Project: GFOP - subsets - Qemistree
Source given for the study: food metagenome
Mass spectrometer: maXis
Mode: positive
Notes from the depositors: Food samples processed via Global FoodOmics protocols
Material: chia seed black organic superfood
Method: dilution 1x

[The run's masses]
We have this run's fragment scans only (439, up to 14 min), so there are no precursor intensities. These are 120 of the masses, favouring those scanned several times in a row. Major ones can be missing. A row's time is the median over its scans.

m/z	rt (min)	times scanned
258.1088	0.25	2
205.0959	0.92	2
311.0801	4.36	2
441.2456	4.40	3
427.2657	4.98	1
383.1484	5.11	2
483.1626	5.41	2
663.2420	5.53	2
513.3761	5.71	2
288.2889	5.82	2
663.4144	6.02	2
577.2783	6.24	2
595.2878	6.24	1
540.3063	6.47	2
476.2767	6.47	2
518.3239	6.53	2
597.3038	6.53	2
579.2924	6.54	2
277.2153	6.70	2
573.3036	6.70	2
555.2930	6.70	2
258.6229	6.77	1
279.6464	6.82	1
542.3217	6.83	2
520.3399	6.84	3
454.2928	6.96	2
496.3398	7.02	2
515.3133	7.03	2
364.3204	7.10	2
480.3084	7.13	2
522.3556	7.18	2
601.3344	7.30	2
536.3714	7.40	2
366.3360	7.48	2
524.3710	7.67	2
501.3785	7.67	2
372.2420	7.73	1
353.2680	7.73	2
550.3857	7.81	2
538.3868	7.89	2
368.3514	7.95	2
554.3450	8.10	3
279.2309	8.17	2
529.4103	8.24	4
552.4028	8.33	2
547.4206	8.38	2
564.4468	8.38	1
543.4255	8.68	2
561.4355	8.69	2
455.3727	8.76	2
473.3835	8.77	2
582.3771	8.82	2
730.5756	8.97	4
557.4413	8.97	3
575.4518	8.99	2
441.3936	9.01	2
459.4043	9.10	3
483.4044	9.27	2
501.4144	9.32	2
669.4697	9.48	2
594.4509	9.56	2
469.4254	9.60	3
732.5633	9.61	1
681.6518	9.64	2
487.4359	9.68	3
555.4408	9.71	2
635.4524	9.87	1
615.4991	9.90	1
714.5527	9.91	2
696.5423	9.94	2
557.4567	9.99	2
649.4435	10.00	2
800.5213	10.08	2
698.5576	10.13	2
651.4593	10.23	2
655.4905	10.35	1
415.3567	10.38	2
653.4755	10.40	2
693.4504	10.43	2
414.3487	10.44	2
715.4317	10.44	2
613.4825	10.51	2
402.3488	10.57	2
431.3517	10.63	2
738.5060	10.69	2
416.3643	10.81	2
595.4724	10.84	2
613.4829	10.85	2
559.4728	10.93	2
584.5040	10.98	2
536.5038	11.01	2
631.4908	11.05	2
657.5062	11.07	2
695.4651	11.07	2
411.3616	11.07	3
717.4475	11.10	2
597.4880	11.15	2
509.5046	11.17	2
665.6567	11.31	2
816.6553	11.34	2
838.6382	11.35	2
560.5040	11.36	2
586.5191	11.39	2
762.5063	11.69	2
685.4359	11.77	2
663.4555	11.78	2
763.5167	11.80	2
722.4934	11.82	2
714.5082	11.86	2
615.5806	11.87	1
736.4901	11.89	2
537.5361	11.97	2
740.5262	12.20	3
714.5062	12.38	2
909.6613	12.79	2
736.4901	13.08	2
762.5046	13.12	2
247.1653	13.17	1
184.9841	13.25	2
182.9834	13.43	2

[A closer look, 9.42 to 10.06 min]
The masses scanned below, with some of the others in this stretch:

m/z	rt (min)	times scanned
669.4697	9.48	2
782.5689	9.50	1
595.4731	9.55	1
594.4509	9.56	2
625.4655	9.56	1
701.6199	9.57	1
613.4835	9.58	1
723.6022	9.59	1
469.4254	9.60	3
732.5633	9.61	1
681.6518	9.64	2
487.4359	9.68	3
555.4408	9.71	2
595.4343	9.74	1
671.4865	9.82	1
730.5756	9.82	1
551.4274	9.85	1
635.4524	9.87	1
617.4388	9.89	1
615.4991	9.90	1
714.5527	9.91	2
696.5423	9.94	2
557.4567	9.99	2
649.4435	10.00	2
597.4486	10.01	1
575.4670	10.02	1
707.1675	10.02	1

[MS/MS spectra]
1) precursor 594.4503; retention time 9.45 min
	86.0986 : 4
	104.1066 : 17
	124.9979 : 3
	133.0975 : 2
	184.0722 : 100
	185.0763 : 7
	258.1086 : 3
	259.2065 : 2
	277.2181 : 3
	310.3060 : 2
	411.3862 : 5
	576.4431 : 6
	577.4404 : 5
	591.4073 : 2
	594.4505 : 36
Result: [M+H]+ of LPC 23:0, C31H64NO7P (rule-based lipid annotation).
Assigned peaks:
- m/z 594.4505 precursor
- m/z 184.0722 C5H15NO4P+
- m/z 104.1066 C5H14NO+

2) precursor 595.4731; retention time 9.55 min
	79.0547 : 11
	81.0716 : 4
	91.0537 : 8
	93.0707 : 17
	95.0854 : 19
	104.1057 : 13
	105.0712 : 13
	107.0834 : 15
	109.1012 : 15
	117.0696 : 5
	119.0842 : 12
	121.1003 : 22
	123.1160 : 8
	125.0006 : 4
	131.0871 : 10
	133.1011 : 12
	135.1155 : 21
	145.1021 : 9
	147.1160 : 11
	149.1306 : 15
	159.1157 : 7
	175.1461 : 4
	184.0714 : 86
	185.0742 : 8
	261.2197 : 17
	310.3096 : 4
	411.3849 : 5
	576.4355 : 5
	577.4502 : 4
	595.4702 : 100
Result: Formula only (level 4): ion C39H63O4+; adduct uncertain.
Assigned peaks:
- m/z 595.4702 precursor
- m/z 261.2197 C18H29O+
- m/z 175.1461 C13H19+
- m/z 159.1157 C12H15+
- m/z 149.1306 C11H17+
- m/z 147.1160 C11H15+
- m/z 135.1155 C10H15+
- m/z 133.1011 C10H13+
- m/z 123.1160 C9H15+
- m/z 121.1003 C9H13+
- m/z 119.0842 C9H11+
- m/z 117.0696 C9H9+
- m/z 109.1012 C8H13+
- m/z 95.0854 C7H11+
- m/z 91.0537 C7H7+
- m/z 79.0547 C6H7+

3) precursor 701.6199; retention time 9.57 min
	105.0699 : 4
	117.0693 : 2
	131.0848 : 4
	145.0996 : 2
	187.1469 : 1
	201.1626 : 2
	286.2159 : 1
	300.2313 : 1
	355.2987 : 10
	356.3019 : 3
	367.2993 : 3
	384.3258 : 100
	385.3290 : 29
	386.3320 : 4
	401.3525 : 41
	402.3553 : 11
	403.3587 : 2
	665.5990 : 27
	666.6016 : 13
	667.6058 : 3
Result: Best ion formula, uncertain: C44H81N2O4+. (p = 0.67).
Assigned peaks:
- m/z 665.5990 C44H77N2O2+
- m/z 401.3525 C26H45N2O+
- m/z 384.3258 C26H42NO+
- m/z 355.2987 C25H39O+
Candidates for C44H80N2O4 [M+H]+, with the chance of each:
- 0.28 CCCCCCC(O)CCCCCCCCCCC(=O)NCc1cccc(CNC(=O)CCCCCCCCCCC(O)CCCCCC)c1
- 0.17 CCCCCCC(O)CCCCCCCCCCC(=O)NCc1ccc(CNC(=O)CCCCCCCCCCC(O)CCCCCC)cc1
- 0.03 CCCCCCCC(O)CCCCCCCCCC(=O)NCc1cccc(CNC(=O)CCCCCCCCCC(O)CCCCCCC)c1
- 0.52 something else

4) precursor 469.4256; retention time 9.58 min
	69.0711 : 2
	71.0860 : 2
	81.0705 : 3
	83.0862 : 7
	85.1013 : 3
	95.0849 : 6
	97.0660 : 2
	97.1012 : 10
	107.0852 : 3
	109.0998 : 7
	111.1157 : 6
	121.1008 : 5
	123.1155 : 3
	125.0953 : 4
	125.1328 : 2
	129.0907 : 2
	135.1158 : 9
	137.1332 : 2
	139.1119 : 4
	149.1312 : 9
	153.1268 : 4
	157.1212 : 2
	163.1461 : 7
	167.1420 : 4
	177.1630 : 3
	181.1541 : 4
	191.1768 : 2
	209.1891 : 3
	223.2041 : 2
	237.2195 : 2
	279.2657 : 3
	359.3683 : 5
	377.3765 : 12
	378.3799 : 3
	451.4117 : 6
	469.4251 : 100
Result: Tentatively the lipid MG 26:1 (C29H56O4, [M+H]+). (p = 0.60).
Assigned peaks:
- m/z 469.4251 precursor
- m/z 451.4117 C29H55O3+
- m/z 377.3765 C26H49O+
- m/z 279.2657 C19H35O+
- m/z 237.2195 C16H29O+
- m/z 223.2041 C15H27O+
- m/z 209.1891 C14H25O+
- m/z 177.1630 C13H21+
- m/z 167.1420 C11H19O+
- m/z 157.1212 C9H17O2+
- m/z 153.1268 C10H17O+
- m/z 149.1312 C11H17+
- m/z 139.1119 C9H15O+
- m/z 135.1158 C10H15+
- m/z 129.0907 C7H13O2+
- m/z 125.1328 C9H17+
- m/z 125.0953 C8H13O+
- m/z 123.1155 C9H15+
- m/z 121.1008 C9H13+
- m/z 111.1157 C8H15+
- m/z 109.0998 C8H13+
- m/z 107.0852 C8H11+
- m/z 97.1012 C7H13+
- m/z 95.0849 C7H11+
- m/z 85.1013 C6H13+
- m/z 83.0862 C6H11+
- m/z 81.0705 C6H9+
- m/z 71.0860 C5H11+

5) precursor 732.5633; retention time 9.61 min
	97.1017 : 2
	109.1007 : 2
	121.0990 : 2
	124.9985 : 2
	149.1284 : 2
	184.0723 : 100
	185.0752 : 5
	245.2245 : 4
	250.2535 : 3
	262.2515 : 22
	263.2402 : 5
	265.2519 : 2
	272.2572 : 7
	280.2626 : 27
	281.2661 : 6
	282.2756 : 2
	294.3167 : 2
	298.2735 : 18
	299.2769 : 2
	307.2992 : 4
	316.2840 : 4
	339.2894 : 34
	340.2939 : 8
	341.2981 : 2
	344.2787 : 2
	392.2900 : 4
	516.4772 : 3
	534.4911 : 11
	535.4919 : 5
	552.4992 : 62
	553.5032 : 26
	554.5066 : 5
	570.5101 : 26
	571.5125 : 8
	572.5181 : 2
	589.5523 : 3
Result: Neutral losses: C6H10O5 to 570.5101, C6H12O6 to 552.4992.

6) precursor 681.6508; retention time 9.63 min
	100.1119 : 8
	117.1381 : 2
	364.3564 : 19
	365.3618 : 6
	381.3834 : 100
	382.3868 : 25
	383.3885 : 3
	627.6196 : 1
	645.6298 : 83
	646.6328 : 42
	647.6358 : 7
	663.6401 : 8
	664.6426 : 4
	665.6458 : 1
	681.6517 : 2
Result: [M+H]+ of C42H84N2O4; a weak lead is CCCCCCC(O)CCCCCCCCCCC(=O)NCCCCCCNC(=O)CCCCCCCCCCC(O)CCCCCC or something close to it. (p = 0.51).
Assigned peaks:
- m/z 681.6517 precursor
- m/z 663.6401 C42H83N2O3+
- m/z 645.6298 C42H81N2O2+
- m/z 381.3834 C24H49N2O+
- m/z 364.3564 C24H46NO+
- m/z 100.1119 C6H14N+

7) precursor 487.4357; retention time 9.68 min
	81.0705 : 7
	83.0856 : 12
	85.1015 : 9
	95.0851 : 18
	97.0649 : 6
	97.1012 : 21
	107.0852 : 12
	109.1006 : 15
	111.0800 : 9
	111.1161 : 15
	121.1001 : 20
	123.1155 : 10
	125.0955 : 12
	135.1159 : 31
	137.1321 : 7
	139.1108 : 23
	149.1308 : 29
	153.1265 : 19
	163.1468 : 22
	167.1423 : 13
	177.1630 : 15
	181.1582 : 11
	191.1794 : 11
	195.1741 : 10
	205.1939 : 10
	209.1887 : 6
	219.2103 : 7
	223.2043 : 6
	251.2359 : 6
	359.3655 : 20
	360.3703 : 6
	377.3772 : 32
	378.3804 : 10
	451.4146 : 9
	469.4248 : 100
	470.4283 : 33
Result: Probably MG 26:0;O, C29H58O5, as [M+H]+. (p = 0.80).
Assigned peaks:
- m/z 469.4248 C29H57O4+
- m/z 451.4146 C29H55O3+
- m/z 377.3772 C26H49O+
- m/z 359.3655 C26H47+
- m/z 251.2359 C17H31O+
- m/z 223.2043 C15H27O+
- m/z 219.2103 C16H27+
- m/z 209.1887 C14H25O+
- m/z 205.1939 C15H25+
- m/z 195.1741 C13H23O+
- m/z 191.1794 C14H23+
- m/z 181.1582 C12H21O+
- m/z 177.1630 C13H21+
- m/z 167.1423 C11H19O+
- m/z 163.1468 C12H19+
- m/z 153.1265 C10H17O+
- m/z 149.1308 C11H17+
- m/z 139.1108 C9H15O+
- m/z 137.1321 C10H17+
- m/z 135.1159 C10H15+
- m/z 125.0955 C8H13O+
- m/z 123.1155 C9H15+
- m/z 121.1001 C9H13+
- m/z 111.1161 C8H15+
- m/z 111.0800 C7H11O+
- m/z 109.1006 C8H13+
- m/z 107.0852 C8H11+
- m/z 97.1012 C7H13+
- m/z 97.0649 C6H9O+
- m/z 95.0851 C7H11+
- m/z 85.1015 C6H13+
- m/z 83.0856 C6H11+
- m/z 81.0705 C6H9+

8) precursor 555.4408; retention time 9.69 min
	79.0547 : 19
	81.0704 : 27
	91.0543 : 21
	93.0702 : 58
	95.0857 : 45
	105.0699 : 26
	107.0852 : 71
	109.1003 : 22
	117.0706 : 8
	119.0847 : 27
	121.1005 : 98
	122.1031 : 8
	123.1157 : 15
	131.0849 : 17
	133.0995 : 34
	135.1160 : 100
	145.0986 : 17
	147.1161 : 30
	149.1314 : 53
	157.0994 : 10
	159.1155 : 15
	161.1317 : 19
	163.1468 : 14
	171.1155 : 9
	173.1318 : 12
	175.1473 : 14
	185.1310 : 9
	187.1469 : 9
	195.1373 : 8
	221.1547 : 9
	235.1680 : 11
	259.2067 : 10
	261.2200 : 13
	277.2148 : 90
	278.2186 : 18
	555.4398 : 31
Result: Best ion formula, uncertain: C31H59N2O6+. This ion alone may not settle the call. (p = 0.52).
Assigned peaks:
- m/z 555.4398 precursor
- m/z 277.2148 C18H29O2+
- m/z 261.2200 C18H29O+
- m/z 235.1680 C15H23O2+
- m/z 195.1373 C12H19O2+
- m/z 187.1469 C14H19+
- m/z 185.1310 C14H17+
- m/z 175.1473 C13H19+
- m/z 173.1318 C13H17+
- m/z 171.1155 C13H15+
- m/z 163.1468 C12H19+
- m/z 161.1317 C12H17+
- m/z 159.1155 C12H15+
- m/z 157.0994 C12H13+
- m/z 149.1314 C11H17+
- m/z 147.1161 C11H15+
- m/z 135.1160 C10H15+
- m/z 133.0995 C10H13+
- m/z 131.0849 C10H11+
- m/z 123.1157 C9H15+
- m/z 121.1005 C9H13+
- m/z 119.0847 C9H11+
- m/z 109.1003 C8H13+
- m/z 107.0852 C8H11+
- m/z 105.0699 C8H9+
- m/z 95.0857 C7H11+
- m/z 93.0702 C7H9+
- m/z 91.0543 C7H7+
- m/z 81.0704 C6H9+
- m/z 79.0547 C6H7+

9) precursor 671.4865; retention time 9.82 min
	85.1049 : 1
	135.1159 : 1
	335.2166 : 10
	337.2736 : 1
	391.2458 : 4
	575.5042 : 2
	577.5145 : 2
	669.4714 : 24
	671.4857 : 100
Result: Best ion formula, uncertain: C39H68NaO7+.

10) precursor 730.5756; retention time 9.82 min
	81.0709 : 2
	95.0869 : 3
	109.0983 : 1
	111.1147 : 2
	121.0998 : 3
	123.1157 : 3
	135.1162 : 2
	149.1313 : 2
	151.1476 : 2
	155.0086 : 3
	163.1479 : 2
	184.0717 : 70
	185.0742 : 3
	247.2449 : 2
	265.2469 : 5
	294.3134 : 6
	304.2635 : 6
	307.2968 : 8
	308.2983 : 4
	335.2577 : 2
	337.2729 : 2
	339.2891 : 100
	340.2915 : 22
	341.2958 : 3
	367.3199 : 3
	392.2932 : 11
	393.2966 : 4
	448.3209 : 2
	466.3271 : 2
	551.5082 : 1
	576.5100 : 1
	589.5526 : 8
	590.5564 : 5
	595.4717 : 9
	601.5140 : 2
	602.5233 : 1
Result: Composition C41H81NO7P+; not identified further. (p = 0.99).
Assigned peaks:
- m/z 589.5526 C39H73O3+
- m/z 339.2891 C21H39O3+
- m/z 307.2968 C21H39O+
- m/z 304.2635 C20H34NO+
- m/z 294.3134 C20H40N+
- m/z 184.0717 C5H15NO4P+

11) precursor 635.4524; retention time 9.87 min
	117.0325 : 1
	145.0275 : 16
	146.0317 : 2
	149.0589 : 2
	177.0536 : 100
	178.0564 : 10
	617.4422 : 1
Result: [M+H]+ of C37H62O8; a weak lead is COc1cc(C=CC(=O)OCCCCCCCCCCCCCCCCCCCCCCCC(=O)OCC(O)CO)ccc1O or something close to it. (p = 0.52).
Assigned peaks:
- m/z 177.0536 C10H9O3+
- m/z 145.0275 C9H5O2+
Candidates for C37H62O8 [M+H]+, with the chance of each:
- 0.24 COc1cc(C=CC(=O)OCCCCCCCCCCCCCCCCCCCCCCCC(=O)OCC(O)CO)ccc1O
- 0.03 COc1cc(C=CC(=O)OCC(O)COC(=O)CCCCCCCCCCCCCCCCCCCCCCCO)ccc1O (in silico)
- 0.73 something else

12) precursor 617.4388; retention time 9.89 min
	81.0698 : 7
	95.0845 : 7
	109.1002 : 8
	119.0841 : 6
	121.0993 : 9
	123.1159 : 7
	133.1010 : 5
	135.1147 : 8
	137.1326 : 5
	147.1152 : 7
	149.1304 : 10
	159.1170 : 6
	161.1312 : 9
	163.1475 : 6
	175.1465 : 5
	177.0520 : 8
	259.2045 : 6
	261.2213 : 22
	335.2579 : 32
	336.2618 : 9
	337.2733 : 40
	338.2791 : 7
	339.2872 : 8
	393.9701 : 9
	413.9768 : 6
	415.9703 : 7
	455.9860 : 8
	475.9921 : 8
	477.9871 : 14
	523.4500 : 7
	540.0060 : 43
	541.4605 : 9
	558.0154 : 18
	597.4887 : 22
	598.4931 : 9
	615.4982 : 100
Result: Best ion formula, uncertain: C37H61O7+. This ion alone may not settle the call. Much of the strong signal is not assigned to this ion.

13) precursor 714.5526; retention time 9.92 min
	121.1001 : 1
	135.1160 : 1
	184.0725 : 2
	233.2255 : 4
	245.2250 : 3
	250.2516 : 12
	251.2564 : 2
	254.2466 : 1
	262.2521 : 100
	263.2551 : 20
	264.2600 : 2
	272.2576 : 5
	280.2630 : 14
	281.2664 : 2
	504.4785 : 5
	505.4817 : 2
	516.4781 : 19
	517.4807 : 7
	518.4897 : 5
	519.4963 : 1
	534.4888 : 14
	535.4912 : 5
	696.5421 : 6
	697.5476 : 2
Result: Tentatively the lipid HexCer 34:2;O3 (C40H75NO9, [M+H]+). (p = 0.53).
Assigned peaks:
- m/z 696.5421 C40H74NO8+
- m/z 534.4888 C34H64NO3+
- m/z 518.4897 C34H64NO2+
- m/z 516.4781 C34H62NO2+
- m/z 504.4785 C33H62NO2+
- m/z 280.2630 C18H34NO+
- m/z 272.2576 C16H34NO2+
- m/z 262.2521 C18H32N+
- m/z 250.2516 C17H32N+

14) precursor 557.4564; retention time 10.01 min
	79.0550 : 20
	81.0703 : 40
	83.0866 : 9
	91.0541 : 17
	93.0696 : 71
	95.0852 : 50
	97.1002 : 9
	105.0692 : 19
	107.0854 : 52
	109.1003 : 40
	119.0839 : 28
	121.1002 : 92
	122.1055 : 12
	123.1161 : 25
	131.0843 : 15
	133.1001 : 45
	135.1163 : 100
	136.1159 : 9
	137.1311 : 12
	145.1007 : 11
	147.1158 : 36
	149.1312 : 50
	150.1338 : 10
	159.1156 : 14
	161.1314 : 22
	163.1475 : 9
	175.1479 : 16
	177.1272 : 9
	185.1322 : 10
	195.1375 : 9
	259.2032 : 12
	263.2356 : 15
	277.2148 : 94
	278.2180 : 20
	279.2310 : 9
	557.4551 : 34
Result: Composition C36H61O4+; not identified further. (p = 1.00).
Assigned peaks:
- m/z 557.4551 precursor
- m/z 279.2310 C18H31O2+
- m/z 277.2148 C18H29O2+
- m/z 263.2356 C18H31O+
- m/z 259.2032 C18H27O+
- m/z 195.1375 C12H19O2+
- m/z 185.1322 C14H17+
- m/z 177.1272 C12H17O+
- m/z 175.1479 C13H19+
- m/z 163.1475 C12H19+
- m/z 161.1314 C12H17+
- m/z 159.1156 C12H15+
- m/z 149.1312 C11H17+
- m/z 147.1158 C11H15+
- m/z 145.1007 C11H13+
- m/z 137.1311 C10H17+
- m/z 135.1163 C10H15+
- m/z 133.1001 C10H13+
- m/z 131.0843 C10H11+
- m/z 123.1161 C9H15+
- m/z 121.1002 C9H13+
- m/z 119.0839 C9H11+
- m/z 109.1003 C8H13+
- m/z 107.0854 C8H11+
- m/z 105.0692 C8H9+
- m/z 97.1002 C7H13+
- m/z 95.0852 C7H11+
- m/z 93.0696 C7H9+
- m/z 91.0541 C7H7+
- m/z 81.0703 C6H9+

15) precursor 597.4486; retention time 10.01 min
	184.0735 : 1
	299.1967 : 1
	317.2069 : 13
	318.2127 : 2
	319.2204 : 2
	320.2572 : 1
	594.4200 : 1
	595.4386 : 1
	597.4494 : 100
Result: Candidate ion formulas, none certain: C33H61N2O7+, score 0.08.

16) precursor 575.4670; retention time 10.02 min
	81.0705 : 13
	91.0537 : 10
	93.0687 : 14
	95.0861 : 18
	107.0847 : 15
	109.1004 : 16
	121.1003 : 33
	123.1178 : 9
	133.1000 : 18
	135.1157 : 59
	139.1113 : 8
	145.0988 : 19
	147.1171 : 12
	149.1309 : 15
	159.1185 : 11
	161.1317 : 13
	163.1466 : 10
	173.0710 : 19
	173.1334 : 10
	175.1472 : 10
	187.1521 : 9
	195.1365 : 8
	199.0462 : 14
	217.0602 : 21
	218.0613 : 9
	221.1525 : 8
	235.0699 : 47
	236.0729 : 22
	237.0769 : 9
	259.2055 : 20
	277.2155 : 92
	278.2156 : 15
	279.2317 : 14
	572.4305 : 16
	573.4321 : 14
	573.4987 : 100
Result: Best ion formula, uncertain: C36H63O5+. (p = 0.69).
Assigned peaks:
- m/z 279.2317 C18H31O2+
- m/z 277.2155 C18H29O2+
- m/z 259.2055 C18H27O+
- m/z 221.1525 C14H21O2+
- m/z 195.1365 C12H19O2+
- m/z 175.1472 C13H19+
- m/z 163.1466 C12H19+
- m/z 161.1317 C12H17+
- m/z 149.1309 C11H17+
- m/z 147.1171 C11H15+
- m/z 139.1113 C9H15O+
- m/z 135.1157 C10H15+
- m/z 133.1000 C10H13+
- m/z 121.1003 C9H13+
- m/z 109.1004 C8H13+
- m/z 107.0847 C8H11+
- m/z 95.0861 C7H11+
- m/z 93.0687 C7H9+
- m/z 91.0537 C7H7+
- m/z 81.0705 C6H9+

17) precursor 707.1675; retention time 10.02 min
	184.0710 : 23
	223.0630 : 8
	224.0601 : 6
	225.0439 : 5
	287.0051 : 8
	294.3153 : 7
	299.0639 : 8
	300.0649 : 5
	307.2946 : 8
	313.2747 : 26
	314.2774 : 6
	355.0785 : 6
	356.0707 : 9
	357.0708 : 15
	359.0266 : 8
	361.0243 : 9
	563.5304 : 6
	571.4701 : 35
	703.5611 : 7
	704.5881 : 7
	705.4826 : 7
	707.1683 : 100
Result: Reads as siloxane background ion. A better scan would help confirm this. (p = 0.93)

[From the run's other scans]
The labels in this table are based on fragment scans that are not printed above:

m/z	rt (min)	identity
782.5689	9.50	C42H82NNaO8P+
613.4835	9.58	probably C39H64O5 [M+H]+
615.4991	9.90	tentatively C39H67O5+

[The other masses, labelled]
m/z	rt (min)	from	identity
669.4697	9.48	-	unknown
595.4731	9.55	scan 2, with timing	probably [M+H-H2O]+ of the molecule that gives 613.4835 (C39H64O5)
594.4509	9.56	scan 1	LPC 23:0, C31H64NO7P [M+H]+
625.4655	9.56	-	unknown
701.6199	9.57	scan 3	tentatively C44H81N2O4+
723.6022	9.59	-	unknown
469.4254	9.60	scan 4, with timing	tentatively MG 26:1, C29H56O4 [M+H]+, though it may just be [M+H-H2O]+ of the molecule that gives 487.4359 (likely MG 26:0;O)
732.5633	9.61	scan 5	unknown
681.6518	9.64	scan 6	tentatively CCCCCCC(O)CCCCCCCCCCC(=O)NCCCCCCNC(=O)CCCCCCCCCCC(O)CCCCCC or an isomer, C42H84N2O4 [M+H]+, usually a lab contaminant
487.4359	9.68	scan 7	likely MG 26:0;O, C29H58O5 [M+H]+
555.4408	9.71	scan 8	tentatively C31H59N2O6+
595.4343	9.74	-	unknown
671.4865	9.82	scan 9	tentatively C39H68NaO7+
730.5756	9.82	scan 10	C41H81NO7P+
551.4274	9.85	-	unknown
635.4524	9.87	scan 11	tentatively COc1cc(C=CC(=O)OCCCCCCCCCCCCCCCCCCCCCCCC(=O)OCC(O)CO)ccc1O or an isomer, C37H62O8 [M+H]+
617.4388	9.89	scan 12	tentatively C37H61O7+ (the spectrum may be mixed)
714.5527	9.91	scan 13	tentatively HexCer 34:2;O3, C40H75NO9 [M+H]+
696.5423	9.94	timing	probably [M+H-H2O]+ of the molecule that gives 714.5527 (tentatively HexCer 34:2;O3)
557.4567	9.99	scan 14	C36H61O4+
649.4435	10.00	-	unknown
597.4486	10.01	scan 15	unknown
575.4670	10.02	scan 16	tentatively C36H63O5+
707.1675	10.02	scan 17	probably a siloxane background ion

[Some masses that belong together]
- At 9.58 min, 2 masses probably come from one molecule, C39H64O5: 613.4835 [M+H]+ and 595.4731 [M+H-H2O]+.
- At 9.91 min, 2 masses probably come from one molecule, tentatively HexCer 34:2;O3 (C40H75NO9): 714.5527 [M+H]+ and 696.5423 [M+H-H2O]+.